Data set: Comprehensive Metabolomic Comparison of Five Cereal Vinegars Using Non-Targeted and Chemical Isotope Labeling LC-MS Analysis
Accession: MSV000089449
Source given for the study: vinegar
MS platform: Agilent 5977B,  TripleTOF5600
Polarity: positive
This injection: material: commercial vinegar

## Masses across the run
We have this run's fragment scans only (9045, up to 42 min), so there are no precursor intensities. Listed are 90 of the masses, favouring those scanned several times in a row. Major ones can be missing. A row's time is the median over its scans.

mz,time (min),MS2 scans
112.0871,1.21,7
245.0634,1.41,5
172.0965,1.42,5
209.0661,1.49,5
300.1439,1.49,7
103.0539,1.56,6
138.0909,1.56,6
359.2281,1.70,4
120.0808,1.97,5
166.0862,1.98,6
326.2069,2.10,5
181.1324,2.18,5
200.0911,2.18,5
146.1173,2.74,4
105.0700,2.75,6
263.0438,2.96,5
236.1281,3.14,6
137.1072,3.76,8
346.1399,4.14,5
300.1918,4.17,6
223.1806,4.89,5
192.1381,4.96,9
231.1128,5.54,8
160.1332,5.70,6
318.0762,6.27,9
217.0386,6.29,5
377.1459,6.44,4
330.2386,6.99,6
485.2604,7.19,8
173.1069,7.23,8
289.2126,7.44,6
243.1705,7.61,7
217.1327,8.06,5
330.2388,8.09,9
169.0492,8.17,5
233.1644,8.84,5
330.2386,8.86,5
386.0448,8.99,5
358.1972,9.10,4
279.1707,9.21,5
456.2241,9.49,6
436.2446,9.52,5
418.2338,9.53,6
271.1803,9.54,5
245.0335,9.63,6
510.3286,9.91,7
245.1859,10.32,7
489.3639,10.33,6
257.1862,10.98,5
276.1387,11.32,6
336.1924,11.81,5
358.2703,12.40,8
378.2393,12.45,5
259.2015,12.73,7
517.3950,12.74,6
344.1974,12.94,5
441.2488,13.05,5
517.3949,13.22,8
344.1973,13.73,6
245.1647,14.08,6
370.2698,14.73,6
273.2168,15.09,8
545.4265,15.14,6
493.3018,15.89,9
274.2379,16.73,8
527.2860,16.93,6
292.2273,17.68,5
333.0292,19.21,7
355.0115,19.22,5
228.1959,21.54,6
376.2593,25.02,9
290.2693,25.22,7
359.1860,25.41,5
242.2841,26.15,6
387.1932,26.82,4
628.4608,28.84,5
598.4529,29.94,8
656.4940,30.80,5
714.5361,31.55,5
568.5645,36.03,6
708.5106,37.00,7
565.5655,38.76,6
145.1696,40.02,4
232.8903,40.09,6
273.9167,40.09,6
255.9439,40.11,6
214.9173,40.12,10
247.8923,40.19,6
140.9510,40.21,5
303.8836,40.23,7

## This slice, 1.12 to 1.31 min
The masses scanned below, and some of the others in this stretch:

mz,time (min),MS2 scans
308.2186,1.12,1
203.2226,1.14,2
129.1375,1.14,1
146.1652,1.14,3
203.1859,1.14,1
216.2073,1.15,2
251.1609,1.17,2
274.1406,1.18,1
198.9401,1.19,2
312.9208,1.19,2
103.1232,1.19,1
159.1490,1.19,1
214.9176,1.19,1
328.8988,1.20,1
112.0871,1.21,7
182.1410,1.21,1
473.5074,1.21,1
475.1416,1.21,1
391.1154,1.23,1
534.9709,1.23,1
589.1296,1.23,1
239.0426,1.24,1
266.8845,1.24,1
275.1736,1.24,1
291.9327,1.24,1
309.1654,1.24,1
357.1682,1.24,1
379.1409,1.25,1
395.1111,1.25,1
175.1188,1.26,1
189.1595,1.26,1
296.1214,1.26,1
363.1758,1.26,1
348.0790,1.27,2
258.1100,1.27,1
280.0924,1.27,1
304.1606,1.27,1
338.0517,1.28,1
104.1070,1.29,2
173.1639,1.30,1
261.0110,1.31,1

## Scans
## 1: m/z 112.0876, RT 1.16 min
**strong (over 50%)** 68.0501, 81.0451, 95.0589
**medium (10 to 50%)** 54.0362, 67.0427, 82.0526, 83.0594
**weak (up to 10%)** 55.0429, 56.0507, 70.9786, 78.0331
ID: Neutral formula C5H9N3 ([M+H]+); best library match Histamine, SMILES NCCc1c[nH]cn1.
Assigned peaks:
  83.0594 C4H7N2+ (CH3N lost)
  81.0451 C4H5N2+ (CH5N lost)
  68.0501 C4H6N+ (CH4N2 lost)
  56.0507 C3H6N+ (C2H4N2 lost)

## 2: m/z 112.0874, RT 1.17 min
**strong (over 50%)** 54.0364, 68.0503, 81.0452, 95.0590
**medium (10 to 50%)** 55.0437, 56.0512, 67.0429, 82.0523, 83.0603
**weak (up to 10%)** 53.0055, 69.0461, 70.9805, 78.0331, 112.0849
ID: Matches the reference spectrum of Histamine. Formula C5H9N3, ion [M+H]+, structure c1nc(CCN)c[nH]1.
Assigned peaks:
  83.0603 C4H7N2+ (CH3N lost)
  81.0452 C4H5N2+ (CH5N lost)
  68.0503 C4H6N+ (CH4N2 lost)

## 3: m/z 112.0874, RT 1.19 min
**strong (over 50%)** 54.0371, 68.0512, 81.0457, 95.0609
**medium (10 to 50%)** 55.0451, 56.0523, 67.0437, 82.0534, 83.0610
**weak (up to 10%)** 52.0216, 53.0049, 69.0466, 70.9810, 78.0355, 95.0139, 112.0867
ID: C5H9N3, seen as [M+H]+. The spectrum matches Histamine, NCCc1c[nH]cn1 (MSI level 2).
Assigned peaks:
  112.0867 precursor
  95.0609 C5H7N2+ (NH3 lost)
  83.0610 C4H7N2+ (CH3N lost)
  81.0457 C4H5N2+ (CH5N lost)

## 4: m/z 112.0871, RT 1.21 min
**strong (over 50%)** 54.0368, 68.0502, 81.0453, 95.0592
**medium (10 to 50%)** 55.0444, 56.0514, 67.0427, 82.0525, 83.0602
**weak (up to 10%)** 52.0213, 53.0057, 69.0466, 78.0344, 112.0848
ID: Putatively Histamine (C5H9N3, [M+H]+): NCCc1c[nH]cn1.
Assigned peaks:
  83.0602 C4H7N2+ (CH3N lost)
  81.0453 C4H5N2+ (CH5N lost)
  68.0502 C4H6N+ (CH4N2 lost)

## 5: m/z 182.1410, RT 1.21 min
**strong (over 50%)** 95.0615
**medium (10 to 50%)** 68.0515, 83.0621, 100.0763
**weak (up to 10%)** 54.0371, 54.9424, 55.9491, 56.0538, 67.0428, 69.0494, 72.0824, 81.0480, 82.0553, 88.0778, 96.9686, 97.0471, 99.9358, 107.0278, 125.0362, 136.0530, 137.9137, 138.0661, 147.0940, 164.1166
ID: Low-mass fragments fit 95.0615 C5H7N2+.

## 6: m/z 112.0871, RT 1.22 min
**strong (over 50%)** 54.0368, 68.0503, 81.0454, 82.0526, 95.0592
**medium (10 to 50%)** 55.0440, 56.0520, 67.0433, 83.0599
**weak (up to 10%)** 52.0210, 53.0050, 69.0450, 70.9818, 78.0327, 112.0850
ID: [M+H]+ of Histamine (C5H9N3); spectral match. NCCc1c[nH]cn1.
Assigned peaks:
  83.0599 C4H7N2+ (CH3N lost)
  81.0454 C4H5N2+ (CH5N lost)
  68.0503 C4H6N+ (CH4N2 lost)

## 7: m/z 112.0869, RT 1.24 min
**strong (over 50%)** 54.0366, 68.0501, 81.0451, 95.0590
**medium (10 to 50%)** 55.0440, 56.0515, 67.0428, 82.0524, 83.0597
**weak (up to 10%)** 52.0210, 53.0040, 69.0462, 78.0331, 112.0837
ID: Level 2: Histamine | C5H9N3 | [M+H]+ | C(CN)c1c[nH]cn1.
Assigned peaks:
  83.0597 C4H7N2+ (CH3N lost)
  81.0451 C4H5N2+ (CH5N lost)
  68.0501 C4H6N+ (CH4N2 lost)

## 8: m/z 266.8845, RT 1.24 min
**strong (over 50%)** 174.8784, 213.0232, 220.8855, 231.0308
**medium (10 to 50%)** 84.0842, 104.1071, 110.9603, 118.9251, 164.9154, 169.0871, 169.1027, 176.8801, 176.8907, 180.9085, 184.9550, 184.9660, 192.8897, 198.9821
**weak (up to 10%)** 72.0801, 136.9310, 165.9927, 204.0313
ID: No annotation.

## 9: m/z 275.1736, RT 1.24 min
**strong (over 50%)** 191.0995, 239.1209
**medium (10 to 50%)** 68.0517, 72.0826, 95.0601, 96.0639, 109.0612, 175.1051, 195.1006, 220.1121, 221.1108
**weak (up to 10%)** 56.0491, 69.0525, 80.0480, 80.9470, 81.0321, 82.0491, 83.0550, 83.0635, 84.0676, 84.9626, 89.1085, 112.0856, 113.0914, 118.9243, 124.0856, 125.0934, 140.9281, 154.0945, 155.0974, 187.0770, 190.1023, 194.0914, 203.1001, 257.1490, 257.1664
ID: Low-mass fragments fit 95.0601 C5H7N2+, 89.1085 C4H13N2+.

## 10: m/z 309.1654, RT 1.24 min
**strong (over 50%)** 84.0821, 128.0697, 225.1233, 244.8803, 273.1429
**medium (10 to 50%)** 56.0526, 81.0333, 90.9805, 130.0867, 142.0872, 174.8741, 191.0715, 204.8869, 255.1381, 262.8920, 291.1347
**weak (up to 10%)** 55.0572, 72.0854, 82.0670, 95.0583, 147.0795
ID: Ion formula probably C12H25N2O7+. This spectrum alone may not be enough to confirm it.

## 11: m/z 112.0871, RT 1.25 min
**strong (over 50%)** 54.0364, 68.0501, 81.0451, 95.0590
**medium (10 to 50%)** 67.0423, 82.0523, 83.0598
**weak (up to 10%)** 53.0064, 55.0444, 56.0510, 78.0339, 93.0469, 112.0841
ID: [M+H]+, C5H9N3, NCCc1c[nH]cn1, Histamine [level 2].
Assigned peaks:
  83.0598 C4H7N2+ (CH3N lost)
  81.0451 C4H5N2+ (CH5N lost)
  68.0501 C4H6N+ (CH4N2 lost)

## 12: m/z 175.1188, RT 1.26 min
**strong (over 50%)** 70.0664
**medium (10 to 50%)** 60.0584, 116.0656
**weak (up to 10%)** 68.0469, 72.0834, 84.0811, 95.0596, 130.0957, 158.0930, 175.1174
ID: Putatively Arginine (C6H14N4O2, [M+H]+): N=C(N)NCCCC(N)C(=O)O.
Assigned peaks:
  175.1174 precursor
  158.0930 C6H12N3O2+ (NH3 lost)
  70.0664 C4H8N+ (C2H7N3O2 lost)

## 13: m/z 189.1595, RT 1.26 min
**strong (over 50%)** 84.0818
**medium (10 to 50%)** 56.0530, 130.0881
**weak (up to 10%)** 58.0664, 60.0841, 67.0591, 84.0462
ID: Ion formula probably C9H21N2O2+. This spectrum alone may not be enough to confirm it. Confidence 0.74.
Assigned peaks:
  84.0818 C5H10N+ (C4H11NO2 lost)

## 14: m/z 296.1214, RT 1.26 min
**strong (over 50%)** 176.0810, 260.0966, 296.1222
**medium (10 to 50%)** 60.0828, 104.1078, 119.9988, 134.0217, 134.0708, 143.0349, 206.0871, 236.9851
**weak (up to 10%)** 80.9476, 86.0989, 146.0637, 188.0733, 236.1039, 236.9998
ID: C11H19N3NaO5+; most likely C11H19N3O5 as [M+Na]+. No structure assigned. This ion alone may not settle the call. Confidence 0.92.
Assigned peaks:
  296.1222 precursor
  236.1039 C11H14N3O3+
  143.0349 C6H7O4+ (C5H12N3NaO lost)
  134.0708 C7H8N3+
  134.0217 C5H5NNaO2+ (C6H14N2O3 lost)
  104.1078 C5H14NO+ (C6H5N2NaO4 lost)

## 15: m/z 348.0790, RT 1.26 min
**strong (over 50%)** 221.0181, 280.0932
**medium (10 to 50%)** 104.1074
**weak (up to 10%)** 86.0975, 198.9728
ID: Low-mass fragments fit 104.1074 C5H14NO+. Often a marker: 104.1074 (choline); isomers are possible. Candidate ion formulas, none certain: C13H15N3NaO7+, score 0.10.

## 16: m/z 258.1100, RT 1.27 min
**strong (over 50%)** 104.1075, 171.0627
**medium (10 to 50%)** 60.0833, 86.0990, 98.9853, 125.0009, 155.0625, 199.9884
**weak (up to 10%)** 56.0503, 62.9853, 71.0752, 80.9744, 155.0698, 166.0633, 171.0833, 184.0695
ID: Ion formula C8H21NO6P+; adduct and structure open. Some main peaks are unassigned, so the spectrum may be mixed.

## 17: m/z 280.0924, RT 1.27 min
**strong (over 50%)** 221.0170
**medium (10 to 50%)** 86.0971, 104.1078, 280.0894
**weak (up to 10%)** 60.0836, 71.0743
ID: Ion formula C8H20NNaO6P+; adduct and structure open. This ion alone may not settle the call.

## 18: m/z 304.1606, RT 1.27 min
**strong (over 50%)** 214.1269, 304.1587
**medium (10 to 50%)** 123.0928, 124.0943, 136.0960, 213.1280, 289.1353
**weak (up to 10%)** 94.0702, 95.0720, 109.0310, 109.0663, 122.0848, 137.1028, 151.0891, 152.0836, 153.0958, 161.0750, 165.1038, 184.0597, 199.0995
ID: Low-mass fragments fit 136.0960 C5H14NO3+, 123.0928 C7H11N2+.

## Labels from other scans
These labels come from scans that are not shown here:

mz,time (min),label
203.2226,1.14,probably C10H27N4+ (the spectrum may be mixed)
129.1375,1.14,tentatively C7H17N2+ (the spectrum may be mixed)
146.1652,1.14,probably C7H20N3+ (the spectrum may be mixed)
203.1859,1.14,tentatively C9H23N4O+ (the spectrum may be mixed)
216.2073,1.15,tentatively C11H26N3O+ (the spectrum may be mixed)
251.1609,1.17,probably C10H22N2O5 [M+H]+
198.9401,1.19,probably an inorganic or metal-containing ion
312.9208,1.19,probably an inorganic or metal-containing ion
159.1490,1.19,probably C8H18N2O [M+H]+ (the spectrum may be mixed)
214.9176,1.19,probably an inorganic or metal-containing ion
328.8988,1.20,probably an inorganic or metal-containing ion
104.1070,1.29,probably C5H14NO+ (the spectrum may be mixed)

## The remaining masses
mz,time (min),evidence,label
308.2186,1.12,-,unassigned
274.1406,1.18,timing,probably [M+H]+ of the molecule that gives 296.1214 (C11H19N3O5)
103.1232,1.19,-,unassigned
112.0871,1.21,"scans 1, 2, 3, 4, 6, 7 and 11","putatively Histamine, C5H9N3 [M+H]+"
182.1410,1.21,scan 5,unassigned
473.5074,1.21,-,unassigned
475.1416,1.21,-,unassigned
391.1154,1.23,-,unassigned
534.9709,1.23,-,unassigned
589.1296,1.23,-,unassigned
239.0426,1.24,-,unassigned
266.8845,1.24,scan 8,unassigned
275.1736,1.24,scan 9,unassigned
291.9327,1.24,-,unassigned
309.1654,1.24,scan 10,tentatively C12H25N2O7+
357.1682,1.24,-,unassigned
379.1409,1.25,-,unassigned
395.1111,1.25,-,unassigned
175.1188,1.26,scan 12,"putatively Arginine, C6H14N4O2 [M+H]+"
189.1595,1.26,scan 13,tentatively C9H21N2O2+
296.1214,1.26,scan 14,probably C11H19N3O5 [M+Na]+
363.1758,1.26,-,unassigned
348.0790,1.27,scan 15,unassigned
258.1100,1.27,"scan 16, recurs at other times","probably C8H21NO6P+ (the spectrum may be mixed) (perhaps background, or a peak's tail)"
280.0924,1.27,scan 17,probably C8H20NNaO6P+
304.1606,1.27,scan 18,unassigned
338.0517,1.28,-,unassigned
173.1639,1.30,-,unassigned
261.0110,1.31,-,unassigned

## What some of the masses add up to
- At 1.26 min, 2 masses probably come from one molecule, C11H19N3O5: 296.1214 [M+Na]+ and 274.1406 [M+H]+.